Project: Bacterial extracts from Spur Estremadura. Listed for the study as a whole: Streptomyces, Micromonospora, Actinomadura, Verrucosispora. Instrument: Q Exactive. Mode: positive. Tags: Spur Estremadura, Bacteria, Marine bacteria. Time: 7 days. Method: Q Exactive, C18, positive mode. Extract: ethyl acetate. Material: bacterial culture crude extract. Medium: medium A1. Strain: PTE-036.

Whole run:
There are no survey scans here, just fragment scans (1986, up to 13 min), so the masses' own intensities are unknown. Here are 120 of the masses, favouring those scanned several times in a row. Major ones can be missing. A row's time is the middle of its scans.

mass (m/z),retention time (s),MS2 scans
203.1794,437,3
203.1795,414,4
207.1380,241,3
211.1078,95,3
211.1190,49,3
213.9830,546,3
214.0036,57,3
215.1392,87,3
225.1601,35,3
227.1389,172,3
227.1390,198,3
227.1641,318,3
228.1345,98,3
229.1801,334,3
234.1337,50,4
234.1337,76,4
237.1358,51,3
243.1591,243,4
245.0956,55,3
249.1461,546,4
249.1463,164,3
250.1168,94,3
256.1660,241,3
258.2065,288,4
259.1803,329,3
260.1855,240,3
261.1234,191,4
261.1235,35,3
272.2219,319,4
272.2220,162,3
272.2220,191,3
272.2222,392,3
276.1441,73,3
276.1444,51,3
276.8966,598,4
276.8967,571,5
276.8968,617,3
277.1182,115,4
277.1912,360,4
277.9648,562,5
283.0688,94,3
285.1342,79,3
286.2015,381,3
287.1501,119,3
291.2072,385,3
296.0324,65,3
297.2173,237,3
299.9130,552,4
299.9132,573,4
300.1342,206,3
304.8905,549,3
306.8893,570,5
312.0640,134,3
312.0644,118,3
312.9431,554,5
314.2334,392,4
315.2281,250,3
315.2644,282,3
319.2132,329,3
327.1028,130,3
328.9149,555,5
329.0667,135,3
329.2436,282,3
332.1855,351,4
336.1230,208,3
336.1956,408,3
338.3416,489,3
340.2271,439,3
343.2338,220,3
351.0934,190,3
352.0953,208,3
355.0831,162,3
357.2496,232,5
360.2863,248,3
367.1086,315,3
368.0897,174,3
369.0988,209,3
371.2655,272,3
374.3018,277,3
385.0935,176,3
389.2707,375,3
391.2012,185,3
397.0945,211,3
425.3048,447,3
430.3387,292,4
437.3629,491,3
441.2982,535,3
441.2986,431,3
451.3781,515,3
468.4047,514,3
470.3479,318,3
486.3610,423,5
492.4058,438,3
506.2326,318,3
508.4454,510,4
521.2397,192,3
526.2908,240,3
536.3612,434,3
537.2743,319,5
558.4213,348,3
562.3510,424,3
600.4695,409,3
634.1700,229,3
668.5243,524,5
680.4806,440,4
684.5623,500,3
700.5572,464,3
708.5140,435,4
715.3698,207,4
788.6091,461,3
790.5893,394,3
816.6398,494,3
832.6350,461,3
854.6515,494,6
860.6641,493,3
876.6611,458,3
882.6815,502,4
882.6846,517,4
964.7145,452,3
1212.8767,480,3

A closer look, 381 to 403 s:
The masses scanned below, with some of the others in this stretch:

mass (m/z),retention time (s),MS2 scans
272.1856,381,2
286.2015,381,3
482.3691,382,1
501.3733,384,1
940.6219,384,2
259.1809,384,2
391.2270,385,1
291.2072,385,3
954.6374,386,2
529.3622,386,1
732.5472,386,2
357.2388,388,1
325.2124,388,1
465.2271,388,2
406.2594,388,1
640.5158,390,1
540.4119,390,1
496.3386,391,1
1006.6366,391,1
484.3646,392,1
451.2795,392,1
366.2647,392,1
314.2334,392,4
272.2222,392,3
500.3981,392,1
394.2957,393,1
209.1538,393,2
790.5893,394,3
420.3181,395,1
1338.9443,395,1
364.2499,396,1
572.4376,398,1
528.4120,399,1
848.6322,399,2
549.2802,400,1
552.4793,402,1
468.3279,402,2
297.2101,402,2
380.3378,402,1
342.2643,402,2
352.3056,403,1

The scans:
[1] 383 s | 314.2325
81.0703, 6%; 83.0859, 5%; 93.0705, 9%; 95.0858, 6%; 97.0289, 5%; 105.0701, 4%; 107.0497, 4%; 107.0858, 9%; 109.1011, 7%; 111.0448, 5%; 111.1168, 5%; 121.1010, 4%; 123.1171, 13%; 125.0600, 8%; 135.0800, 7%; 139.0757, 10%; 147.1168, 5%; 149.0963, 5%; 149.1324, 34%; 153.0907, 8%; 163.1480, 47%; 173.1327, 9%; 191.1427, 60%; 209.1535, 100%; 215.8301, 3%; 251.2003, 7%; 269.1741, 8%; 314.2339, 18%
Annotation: Ion C17H32NO4+, likely [M+NH4]+ of C17H28O4; structure open. Confidence 0.99.
Annotated peaks:
  81.0703 C6H9+
  83.0859 C6H11+
  93.0705 C7H9+
  95.0858 C7H11+
  97.0289 C5H5O2+
  105.0701 C8H9+
  107.0497 C7H7O+
  107.0858 C8H11+
  109.1011 C8H13+
  111.0448 C6H7O2+
  111.1168 C8H15+
  121.1010 C9H13+
  123.1171 C9H15+
  125.0600 C7H9O2+
  135.0800 C9H11O+
  139.0757 C8H11O2+
  147.1168 C11H15+
  149.0963 C10H13O+
  149.1324 C11H17+
  153.0907 C9H13O2+
  163.1480 C12H19+
  209.1535 C13H21O2+
  251.2003 C16H27O2+ loss of CH5NO2
  269.1741 C15H25O4+ loss of C2H7N
  314.2339 C17H32NO4+ (precursor)

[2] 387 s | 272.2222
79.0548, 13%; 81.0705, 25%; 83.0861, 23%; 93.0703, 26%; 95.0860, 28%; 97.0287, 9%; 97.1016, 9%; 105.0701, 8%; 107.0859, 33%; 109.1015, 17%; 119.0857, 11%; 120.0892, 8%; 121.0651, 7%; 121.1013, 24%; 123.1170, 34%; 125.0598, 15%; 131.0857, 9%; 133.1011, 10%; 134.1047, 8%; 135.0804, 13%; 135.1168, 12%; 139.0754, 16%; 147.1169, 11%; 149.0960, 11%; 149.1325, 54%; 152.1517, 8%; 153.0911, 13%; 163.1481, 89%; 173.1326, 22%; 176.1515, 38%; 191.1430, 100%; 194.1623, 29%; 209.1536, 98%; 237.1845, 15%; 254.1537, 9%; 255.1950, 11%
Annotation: Level 3: related to the [M+NH4]+ ion of 2-(6-hydroxy-6-methyloctyl)-2H-furan-5-one, CCC(C)(O)CCCCCC1C=CC(=O)O1, with +C2H4 (+28.0313 Da). So [M+NH4]+ of C15H26O3. The link is tentative.
Annotated peaks:
  79.0548 C6H7+
  81.0705 C6H9+
  83.0861 C6H11+
  93.0703 C7H9+
  95.0860 C7H11+
  97.0287 C5H5O2+
  97.1016 C7H13+
  105.0701 C8H9+
  107.0859 C8H11+
  109.1015 C8H13+
  119.0857 C9H11+
  121.0651 C8H9O+
  121.1013 C9H13+
  123.1170 C9H15+
  125.0598 C7H9O2+
  131.0857 C10H11+
  133.1011 C10H13+
  135.0804 C9H11O+
  135.1168 C10H15+
  139.0754 C8H11O2+
  147.1169 C11H15+
  149.0960 C10H13O+
  149.1325 C11H17+
  163.1481 C12H19+
  173.1326 C13H17+
  191.1430 C13H19O+
  209.1536 C13H21O2+
  237.1845 C15H25O2+ loss of H2O + NH3

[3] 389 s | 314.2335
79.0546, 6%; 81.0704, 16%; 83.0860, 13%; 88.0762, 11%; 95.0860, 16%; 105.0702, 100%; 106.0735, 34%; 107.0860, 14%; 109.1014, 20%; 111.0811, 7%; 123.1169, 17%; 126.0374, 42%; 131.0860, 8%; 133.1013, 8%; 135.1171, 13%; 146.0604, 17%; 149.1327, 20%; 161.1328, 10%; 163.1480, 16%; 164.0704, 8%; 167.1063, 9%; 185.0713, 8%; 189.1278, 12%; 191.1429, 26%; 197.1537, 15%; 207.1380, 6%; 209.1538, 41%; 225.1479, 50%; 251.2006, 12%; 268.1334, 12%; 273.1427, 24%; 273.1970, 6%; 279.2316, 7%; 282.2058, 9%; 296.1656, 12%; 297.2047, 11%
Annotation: Ion C17H32NO4+, likely [M+NH4]+ of C17H28O4; structure open. This scan alone may not settle the call. Confidence 0.77.
Annotated peaks:
  79.0546 C6H7+
  81.0704 C6H9+
  83.0860 C6H11+
  95.0860 C7H11+
  105.0702 C8H9+
  107.0860 C8H11+
  109.1014 C8H13+
  111.0811 C7H11O+
  123.1169 C9H15+
  131.0860 C10H11+
  133.1013 C10H13+
  135.1171 C10H15+
  149.1327 C11H17+
  161.1328 C12H17+
  163.1480 C12H19+
  164.0704 C9H10NO2+
  167.1063 C10H15O2+
  197.1537 C12H21O2+
  209.1538 C13H21O2+
  225.1479 C13H21O3+ loss of C4H11NO
  251.2006 C16H27O2+ loss of CH5NO2
  282.2058 C16H28NO3+ loss of CH4O

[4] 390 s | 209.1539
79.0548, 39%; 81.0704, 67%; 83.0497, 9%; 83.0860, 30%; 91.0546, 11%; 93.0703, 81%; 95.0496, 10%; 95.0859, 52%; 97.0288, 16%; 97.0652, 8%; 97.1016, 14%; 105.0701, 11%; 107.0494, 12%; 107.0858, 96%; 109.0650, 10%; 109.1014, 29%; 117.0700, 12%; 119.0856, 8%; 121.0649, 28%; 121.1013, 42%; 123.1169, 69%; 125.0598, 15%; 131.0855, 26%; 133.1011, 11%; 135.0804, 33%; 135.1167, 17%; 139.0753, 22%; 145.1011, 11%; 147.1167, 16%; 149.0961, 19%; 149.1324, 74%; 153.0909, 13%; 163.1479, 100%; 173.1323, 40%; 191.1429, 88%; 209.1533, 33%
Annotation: Ion formula C13H21O2+; adduct and structure open. Confidence 1.00.
Annotated peaks:
  79.0548 C6H7+
  81.0704 C6H9+
  83.0497 C5H7O+
  83.0860 C6H11+
  91.0546 C7H7+
  93.0703 C7H9+
  95.0496 C6H7O+
  95.0859 C7H11+
  97.0288 C5H5O2+
  97.0652 C6H9O+
  97.1016 C7H13+
  105.0701 C8H9+
  107.0494 C7H7O+
  107.0858 C8H11+
  109.0650 C7H9O+
  109.1014 C8H13+
  119.0856 C9H11+ loss of C4H10O2
  121.0649 C8H9O+ loss of C5H12O
  121.1013 C9H13+ loss of C4H8O2
  123.1169 C9H15+ loss of C4H6O2
  125.0598 C7H9O2+ loss of C6H12
  131.0855 C10H11+
  133.1011 C10H13+ loss of C3H8O2
  135.0804 C9H11O+ loss of C4H10O
  135.1167 C10H15+ loss of C3H6O2
  139.0753 C8H11O2+ loss of C5H10
  145.1011 C11H13+
  147.1167 C11H15+ loss of C2H6O2
  149.0961 C10H13O+ loss of C3H8O
  149.1324 C11H17+ loss of C2H4O2
  153.0909 C9H13O2+ loss of C4H8
  163.1479 C12H19+ loss of CH2O2
  173.1323 C13H17+ loss of 2 H2O
  191.1429 C13H19O+ loss of H2O
  209.1533 C13H21O2+ (precursor)

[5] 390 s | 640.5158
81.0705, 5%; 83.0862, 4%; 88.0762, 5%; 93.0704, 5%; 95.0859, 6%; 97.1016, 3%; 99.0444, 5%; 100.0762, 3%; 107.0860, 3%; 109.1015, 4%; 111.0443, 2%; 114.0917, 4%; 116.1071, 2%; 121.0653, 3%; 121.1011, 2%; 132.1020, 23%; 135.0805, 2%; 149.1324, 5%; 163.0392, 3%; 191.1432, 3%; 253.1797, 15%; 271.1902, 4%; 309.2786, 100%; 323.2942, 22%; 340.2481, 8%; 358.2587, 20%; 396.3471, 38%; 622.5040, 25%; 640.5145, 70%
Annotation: Ion C37H70NO7+, likely [M+H]+ of C37H69NO7; structure open. Confidence 0.85.
Annotated peaks:
  81.0705 C6H9+
  83.0862 C6H11+
  88.0762 C4H10NO+
  93.0704 C7H9+
  95.0859 C7H11+
  99.0444 C5H7O2+
  114.0917 C6H12NO+
  132.1020 C6H14NO2+
  149.1324 C11H17+
  253.1797 C15H25O3+
  309.2786 C20H37O2+
  323.2942 C21H39O2+
  340.2481 C19H34NO4+
  358.2587 C19H36NO5+
  396.3471 C24H46NO3+
  622.5040 C37H68NO6+ loss of H2O
  640.5145 C37H70NO7+ (precursor)

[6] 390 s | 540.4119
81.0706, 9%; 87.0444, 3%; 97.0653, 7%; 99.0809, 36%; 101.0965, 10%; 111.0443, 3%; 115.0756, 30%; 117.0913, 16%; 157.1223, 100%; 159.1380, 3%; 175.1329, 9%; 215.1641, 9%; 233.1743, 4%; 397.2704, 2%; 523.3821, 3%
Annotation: Ion C27H58NO9+, likely [M+NH4]+ of C27H54O9; structure open. Confidence 0.97. Likely class: Organooxygen compounds.
Annotated peaks:
  81.0706 C6H9+
  97.0653 C6H9O+
  99.0809 C6H11O+
  101.0965 C6H13O+
  115.0756 C6H11O2+
  117.0913 C6H13O2+
  157.1223 C9H17O2+
  175.1329 C9H19O3+
  215.1641 C12H23O3+
  233.1743 C12H25O4+
Structure candidates for C27H54O9 [M+NH4]+, most likely first:
  C=CCOCC(C)OCC(C)OCC(C)OCC(C)OCC(C)OCC(C)OCC(C)OCC(C)O (in silico): 20%
  not listed: 80%

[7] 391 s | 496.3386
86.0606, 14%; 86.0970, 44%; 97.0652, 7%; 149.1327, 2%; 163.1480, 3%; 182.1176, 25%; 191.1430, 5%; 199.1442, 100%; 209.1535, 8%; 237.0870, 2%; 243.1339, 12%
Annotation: Best ion formula, uncertain: C29H47NNaO4+. Another ion of the same compound would help confirm this.

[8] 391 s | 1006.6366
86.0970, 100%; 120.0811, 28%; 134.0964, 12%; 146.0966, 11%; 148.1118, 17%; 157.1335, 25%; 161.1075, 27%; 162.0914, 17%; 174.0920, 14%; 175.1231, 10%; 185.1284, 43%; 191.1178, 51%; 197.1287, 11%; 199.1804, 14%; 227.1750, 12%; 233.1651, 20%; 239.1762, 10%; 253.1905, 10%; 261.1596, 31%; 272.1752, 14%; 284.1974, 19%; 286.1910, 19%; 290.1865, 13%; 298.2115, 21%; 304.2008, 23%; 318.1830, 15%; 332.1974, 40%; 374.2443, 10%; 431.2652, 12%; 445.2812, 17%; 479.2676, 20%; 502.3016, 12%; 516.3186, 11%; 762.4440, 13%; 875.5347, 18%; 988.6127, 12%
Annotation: Small ions: 161.1075 C10H13N2+, 157.1335 C8H17N2O+, 148.1118 C10H14N+, 146.0966 C10H12N+, 134.0964 C9H12N+, 120.0811 C8H10N+, 86.0970 C5H12N+. Commonly read as 120.0811 (phenylalanine immonium), 86.0970 (leucine or isoleucine immonium), though other structures fit.

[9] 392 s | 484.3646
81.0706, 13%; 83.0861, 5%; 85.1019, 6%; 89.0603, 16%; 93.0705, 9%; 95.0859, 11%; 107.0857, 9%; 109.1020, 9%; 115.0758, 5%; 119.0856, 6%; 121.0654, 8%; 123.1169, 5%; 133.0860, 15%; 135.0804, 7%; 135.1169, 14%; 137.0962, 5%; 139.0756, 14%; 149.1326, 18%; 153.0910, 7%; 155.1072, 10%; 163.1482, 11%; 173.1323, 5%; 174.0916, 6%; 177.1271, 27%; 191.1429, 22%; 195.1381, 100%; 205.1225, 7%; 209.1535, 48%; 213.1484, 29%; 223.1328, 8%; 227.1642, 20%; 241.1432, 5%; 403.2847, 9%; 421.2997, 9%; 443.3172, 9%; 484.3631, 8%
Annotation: Formula candidates: C27H50NO6+ 0.40. Small ions: 173.1323 C13H17+, 163.1482 C12H19+, 155.1072 C9H15O2+, 149.1326 C11H17+, 139.0756 C8H11O2+, 135.1169 C10H15+, 135.0804 C9H11O+, 133.0860 C6H13O3+, 123.1169 C9H15+, 121.0654 C8H9O+, 119.0856 C9H11+, 115.0758 C6H11O2+, 107.0857 C8H11+, 95.0859 C7H11+, 93.0705 C7H9+, 89.0603 C4H9O2+, 85.1019 C6H13+, 83.0861 C6H11+. Commonly read as 89.0603 (polyethylene glycol unit), though other structures fit.

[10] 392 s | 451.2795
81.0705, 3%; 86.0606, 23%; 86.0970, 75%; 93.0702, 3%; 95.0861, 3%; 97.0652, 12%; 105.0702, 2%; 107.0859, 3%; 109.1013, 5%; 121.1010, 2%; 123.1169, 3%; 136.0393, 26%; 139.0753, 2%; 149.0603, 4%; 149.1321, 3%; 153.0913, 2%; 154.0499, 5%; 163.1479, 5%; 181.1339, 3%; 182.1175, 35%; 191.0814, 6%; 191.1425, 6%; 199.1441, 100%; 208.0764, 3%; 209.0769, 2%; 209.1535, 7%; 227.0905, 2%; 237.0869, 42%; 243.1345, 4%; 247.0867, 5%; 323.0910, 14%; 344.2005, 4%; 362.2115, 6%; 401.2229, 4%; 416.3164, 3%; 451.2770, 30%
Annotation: Formula candidates: C24H39N2O6+ 0.36. Small ions: 163.1479 C12H19+, 97.0652 C6H9O+, 86.0970 C5H12N+, 86.0606 C4H8NO+. Commonly read as 86.0970 (leucine or isoleucine immonium), though other structures fit.

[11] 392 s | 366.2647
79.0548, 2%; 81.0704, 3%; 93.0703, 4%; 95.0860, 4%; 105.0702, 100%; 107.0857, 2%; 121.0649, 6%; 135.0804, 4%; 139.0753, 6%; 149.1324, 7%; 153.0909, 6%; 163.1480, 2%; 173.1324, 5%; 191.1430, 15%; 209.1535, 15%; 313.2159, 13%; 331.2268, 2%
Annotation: Formula candidates: C21H36NO4+ 0.67. Under C21H36NO4+: peaks explained: 313.2159 C21H29O2+, 209.1535 C13H21O2+, 191.1430 C13H19O+, 173.1324 C13H17+, 153.0909 C9H13O2+, 149.1324 C11H17+, 139.0753 C8H11O2+, 135.0804 C9H11O+, 121.0649 C8H9O+, 105.0702 C8H9+.

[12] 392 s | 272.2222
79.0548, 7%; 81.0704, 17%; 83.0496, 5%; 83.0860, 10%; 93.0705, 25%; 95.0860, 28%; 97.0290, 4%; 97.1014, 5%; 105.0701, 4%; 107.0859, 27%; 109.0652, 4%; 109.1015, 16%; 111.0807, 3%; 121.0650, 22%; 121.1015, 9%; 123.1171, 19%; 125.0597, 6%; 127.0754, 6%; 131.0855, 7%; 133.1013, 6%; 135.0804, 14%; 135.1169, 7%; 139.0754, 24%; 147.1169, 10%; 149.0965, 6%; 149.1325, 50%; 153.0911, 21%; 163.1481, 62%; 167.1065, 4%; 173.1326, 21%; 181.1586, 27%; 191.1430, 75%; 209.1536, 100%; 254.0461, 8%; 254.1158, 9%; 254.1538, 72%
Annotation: Ion C15H30NO3+, likely [M+NH4]+ of C15H26O3; structure open. Confidence 0.94.
Annotated peaks:
  79.0548 C6H7+
  81.0704 C6H9+
  83.0496 C5H7O+
  83.0860 C6H11+
  93.0705 C7H9+
  95.0860 C7H11+
  97.0290 C5H5O2+
  97.1014 C7H13+
  107.0859 C8H11+
  109.0652 C7H9O+
  109.1015 C8H13+
  121.0650 C8H9O+
  121.1015 C9H13+
  123.1171 C9H15+
  125.0597 C7H9O2+
  127.0754 C7H11O2+
  131.0855 C10H11+
  133.1013 C10H13+
  135.0804 C9H11O+
  135.1169 C10H15+
  139.0754 C8H11O2+
  147.1169 C11H15+
  149.0965 C10H13O+
  149.1325 C11H17+
  163.1481 C12H19+
  173.1326 C13H17+
  181.1586 C12H21O+ loss of C3H9NO2
  191.1430 C13H19O+
  209.1536 C13H21O2+

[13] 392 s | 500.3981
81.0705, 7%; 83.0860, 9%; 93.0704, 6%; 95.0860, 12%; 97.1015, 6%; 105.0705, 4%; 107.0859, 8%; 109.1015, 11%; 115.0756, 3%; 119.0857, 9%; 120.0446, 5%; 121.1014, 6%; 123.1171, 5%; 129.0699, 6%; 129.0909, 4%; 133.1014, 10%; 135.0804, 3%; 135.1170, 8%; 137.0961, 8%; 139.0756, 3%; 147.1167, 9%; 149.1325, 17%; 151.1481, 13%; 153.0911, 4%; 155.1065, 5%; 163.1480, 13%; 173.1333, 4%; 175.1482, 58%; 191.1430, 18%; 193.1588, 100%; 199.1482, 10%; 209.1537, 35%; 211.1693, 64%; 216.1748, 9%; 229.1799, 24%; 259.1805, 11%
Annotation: Small ions: 163.1480 C12H19+, 151.1481 C11H19+, 149.1325 C11H17+, 147.1167 C11H15+, 137.0961 C9H13O+, 135.1170 C10H15+, 133.1014 C10H13+, 129.0699 C10H9+, 121.1014 C9H13+, 119.0857 C9H11+, 109.1015 C8H13+, 107.0859 C8H11+, 97.1015 C7H13+, 95.0860 C7H11+, 93.0704 C7H9+, 83.0860 C6H11+, 81.0705 C6H9+.

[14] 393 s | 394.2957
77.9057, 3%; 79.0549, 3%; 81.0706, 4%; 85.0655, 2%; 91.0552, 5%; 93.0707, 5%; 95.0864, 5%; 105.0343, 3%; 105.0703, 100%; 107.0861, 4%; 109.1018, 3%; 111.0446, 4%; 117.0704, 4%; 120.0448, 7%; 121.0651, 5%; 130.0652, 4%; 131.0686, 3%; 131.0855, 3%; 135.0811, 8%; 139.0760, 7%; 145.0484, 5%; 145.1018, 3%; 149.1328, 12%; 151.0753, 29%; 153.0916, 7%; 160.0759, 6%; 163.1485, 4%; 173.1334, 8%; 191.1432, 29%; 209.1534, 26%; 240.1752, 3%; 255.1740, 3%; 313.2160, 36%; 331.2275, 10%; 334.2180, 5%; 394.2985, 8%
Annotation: Ion formula C23H40NO4+; adduct and structure open. Confidence 0.93.
Annotated peaks:
  91.0552 C7H7+
  93.0707 C7H9+
  95.0864 C7H11+
  105.0703 C8H9+
  107.0861 C8H11+
  111.0446 C6H7O2+
  117.0704 C9H9+
  121.0651 C8H9O+
  135.0811 C9H11O+
  139.0760 C8H11O2+
  149.1328 C11H17+
  151.0753 C9H11O2+
  153.0916 C9H13O2+
  160.0759 C10H10NO+
  173.1334 C13H17+
  191.1432 C13H19O+
  209.1534 C13H21O2+
  313.2160 C21H29O2+
  331.2275 C21H31O3+
  394.2985 C23H40NO4+ (precursor)

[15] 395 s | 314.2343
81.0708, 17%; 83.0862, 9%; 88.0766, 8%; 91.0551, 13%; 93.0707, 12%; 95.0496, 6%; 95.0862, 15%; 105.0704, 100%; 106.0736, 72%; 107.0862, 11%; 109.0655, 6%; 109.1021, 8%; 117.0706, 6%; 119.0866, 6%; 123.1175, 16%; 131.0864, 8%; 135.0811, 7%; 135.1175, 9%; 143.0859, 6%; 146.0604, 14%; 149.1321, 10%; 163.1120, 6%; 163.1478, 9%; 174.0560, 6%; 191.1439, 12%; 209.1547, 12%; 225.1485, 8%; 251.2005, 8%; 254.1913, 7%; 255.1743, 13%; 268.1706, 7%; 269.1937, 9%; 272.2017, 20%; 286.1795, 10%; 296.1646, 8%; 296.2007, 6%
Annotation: Small ions: 163.1478 C12H19+, 149.1321 C11H17+, 135.1175 C10H15+, 123.1175 C9H15+, 109.0655 C7H9O+, 107.0862 C8H11+, 105.0704 C8H9+, 95.0862 C7H11+, 95.0496 C6H7O+, 83.0862 C6H11+.

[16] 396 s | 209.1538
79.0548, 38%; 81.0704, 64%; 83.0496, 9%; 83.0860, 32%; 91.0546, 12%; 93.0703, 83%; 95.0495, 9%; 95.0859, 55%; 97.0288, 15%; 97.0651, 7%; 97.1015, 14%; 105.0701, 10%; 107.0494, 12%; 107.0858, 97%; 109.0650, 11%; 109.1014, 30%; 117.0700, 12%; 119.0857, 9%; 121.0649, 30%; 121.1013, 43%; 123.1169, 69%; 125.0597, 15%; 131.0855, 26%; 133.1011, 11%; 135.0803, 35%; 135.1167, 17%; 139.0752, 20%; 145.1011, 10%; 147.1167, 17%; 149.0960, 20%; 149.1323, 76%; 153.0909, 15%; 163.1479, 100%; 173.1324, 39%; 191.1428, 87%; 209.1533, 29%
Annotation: Ion formula C13H21O2+; adduct and structure open. Possibly formed in the source. Confidence 1.00.
Annotated peaks:
  79.0548 C6H7+
  81.0704 C6H9+
  83.0496 C5H7O+
  83.0860 C6H11+
  91.0546 C7H7+
  93.0703 C7H9+
  95.0495 C6H7O+
  95.0859 C7H11+
  97.0288 C5H5O2+
  97.0651 C6H9O+
  97.1015 C7H13+
  105.0701 C8H9+
  107.0494 C7H7O+
  107.0858 C8H11+
  109.0650 C7H9O+
  109.1014 C8H13+
  119.0857 C9H11+ loss of C4H10O2
  121.0649 C8H9O+ loss of C5H12O
  121.1013 C9H13+ loss of C4H8O2
  123.1169 C9H15+ loss of C4H6O2
  125.0597 C7H9O2+ loss of C6H12
  131.0855 C10H11+
  133.1011 C10H13+ loss of C3H8O2
  135.0803 C9H11O+ loss of C4H10O
  135.1167 C10H15+ loss of C3H6O2
  139.0752 C8H11O2+ loss of C5H10
  145.1011 C11H13+
  147.1167 C11H15+ loss of C2H6O2
  149.0960 C10H13O+ loss of C3H8O
  149.1323 C11H17+ loss of C2H4O2
  153.0909 C9H13O2+ loss of C4H8
  163.1479 C12H19+ loss of CH2O2
  173.1324 C13H17+ loss of 2 H2O
  191.1428 C13H19O+ loss of H2O
  209.1533 C13H21O2+ (precursor)

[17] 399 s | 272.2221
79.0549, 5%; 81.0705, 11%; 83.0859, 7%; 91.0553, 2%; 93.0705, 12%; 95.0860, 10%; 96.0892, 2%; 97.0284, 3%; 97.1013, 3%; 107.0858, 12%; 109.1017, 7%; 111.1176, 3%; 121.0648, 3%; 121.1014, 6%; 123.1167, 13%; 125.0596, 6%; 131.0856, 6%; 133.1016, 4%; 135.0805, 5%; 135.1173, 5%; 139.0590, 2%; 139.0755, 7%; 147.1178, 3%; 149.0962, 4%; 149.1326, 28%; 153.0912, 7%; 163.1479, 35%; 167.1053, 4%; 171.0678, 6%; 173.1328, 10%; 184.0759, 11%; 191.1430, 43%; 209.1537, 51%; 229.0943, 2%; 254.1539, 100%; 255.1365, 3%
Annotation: Ion C15H30NO3+, likely [M+NH4]+ of C15H26O3; structure open. Confidence 0.92.
Annotated peaks:
  79.0549 C6H7+
  81.0705 C6H9+
  83.0859 C6H11+
  93.0705 C7H9+
  95.0860 C7H11+
  107.0858 C8H11+
  109.1017 C8H13+
  121.1014 C9H13+
  123.1167 C9H15+
  125.0596 C7H9O2+
  131.0856 C10H11+
  133.1016 C10H13+
  135.0805 C9H11O+
  135.1173 C10H15+
  139.0755 C8H11O2+
  149.0962 C10H13O+
  149.1326 C11H17+
  163.1479 C12H19+
  173.1328 C13H17+
  191.1430 C13H19O+
  209.1537 C13H21O2+

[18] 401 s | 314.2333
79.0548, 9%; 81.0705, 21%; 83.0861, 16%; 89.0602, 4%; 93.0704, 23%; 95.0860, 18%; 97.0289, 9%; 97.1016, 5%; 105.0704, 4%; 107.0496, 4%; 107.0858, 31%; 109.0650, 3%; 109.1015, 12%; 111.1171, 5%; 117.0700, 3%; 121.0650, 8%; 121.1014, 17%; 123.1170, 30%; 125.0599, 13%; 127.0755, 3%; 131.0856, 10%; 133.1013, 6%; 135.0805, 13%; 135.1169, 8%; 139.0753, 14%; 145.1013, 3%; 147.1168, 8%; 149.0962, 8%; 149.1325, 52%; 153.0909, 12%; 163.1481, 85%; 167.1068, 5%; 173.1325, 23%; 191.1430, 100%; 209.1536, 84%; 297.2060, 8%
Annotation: Ion C17H32NO4+, likely [M+NH4]+ of C17H28O4; structure open. Confidence 0.99.
Annotated peaks:
  79.0548 C6H7+
  81.0705 C6H9+
  83.0861 C6H11+
  93.0704 C7H9+
  95.0860 C7H11+
  97.0289 C5H5O2+
  97.1016 C7H13+
  107.0858 C8H11+
  109.1015 C8H13+
  111.1171 C8H15+
  121.0650 C8H9O+
  121.1014 C9H13+
  123.1170 C9H15+
  125.0599 C7H9O2+
  131.0856 C10H11+
  133.1013 C10H13+
  135.0805 C9H11O+
  135.1169 C10H15+
  139.0753 C8H11O2+
  147.1168 C11H15+
  149.0962 C10H13O+
  149.1325 C11H17+
  153.0909 C9H13O2+
  163.1481 C12H19+
  167.1068 C10H15O2+
  209.1536 C13H21O2+
  297.2060 C17H29O4+ loss of NH3

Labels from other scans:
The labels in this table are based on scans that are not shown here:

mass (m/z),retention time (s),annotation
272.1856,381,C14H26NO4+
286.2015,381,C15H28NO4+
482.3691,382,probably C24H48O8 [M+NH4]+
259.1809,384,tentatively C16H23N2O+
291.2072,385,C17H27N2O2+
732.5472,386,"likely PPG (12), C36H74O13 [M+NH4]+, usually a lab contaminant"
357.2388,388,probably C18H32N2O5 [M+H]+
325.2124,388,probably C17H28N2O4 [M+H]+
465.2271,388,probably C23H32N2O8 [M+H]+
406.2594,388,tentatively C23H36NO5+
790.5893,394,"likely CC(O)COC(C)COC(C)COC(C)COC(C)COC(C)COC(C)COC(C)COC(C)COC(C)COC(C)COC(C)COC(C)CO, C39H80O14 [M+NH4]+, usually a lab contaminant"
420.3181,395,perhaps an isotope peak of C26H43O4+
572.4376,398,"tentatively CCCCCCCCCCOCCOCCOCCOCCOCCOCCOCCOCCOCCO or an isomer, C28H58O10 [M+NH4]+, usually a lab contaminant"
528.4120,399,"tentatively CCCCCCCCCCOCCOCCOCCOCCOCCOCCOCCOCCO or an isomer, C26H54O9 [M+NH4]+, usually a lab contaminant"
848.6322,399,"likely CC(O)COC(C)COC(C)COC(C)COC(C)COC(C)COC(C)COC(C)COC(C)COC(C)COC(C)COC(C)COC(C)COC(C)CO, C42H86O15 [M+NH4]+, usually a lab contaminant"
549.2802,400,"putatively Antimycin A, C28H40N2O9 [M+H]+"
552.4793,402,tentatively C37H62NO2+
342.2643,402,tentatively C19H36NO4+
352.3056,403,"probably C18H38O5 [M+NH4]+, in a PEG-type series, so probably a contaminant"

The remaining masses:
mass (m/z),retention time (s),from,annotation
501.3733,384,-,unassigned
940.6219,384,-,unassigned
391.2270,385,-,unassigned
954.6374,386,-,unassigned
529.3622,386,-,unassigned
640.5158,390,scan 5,probably C37H69NO7 [M+H]+
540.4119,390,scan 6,probably C27H54O9 [M+NH4]+
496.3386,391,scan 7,tentatively C29H47NNaO4+
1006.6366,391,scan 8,unassigned
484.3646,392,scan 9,unassigned
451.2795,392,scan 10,unassigned
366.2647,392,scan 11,unassigned
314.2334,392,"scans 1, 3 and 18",probably C17H28O4 [M+NH4]+
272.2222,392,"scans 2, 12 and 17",probably C15H26O3 [M+NH4]+
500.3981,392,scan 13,unassigned
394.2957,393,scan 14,C23H40NO4+
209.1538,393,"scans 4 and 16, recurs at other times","C13H21O2+ (perhaps background, or a peak's tail)"
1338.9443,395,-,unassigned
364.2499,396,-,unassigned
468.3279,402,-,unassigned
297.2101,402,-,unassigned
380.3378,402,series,"probably an ethoxylated polymer, in a series 44.026 Da apart in neutral mass"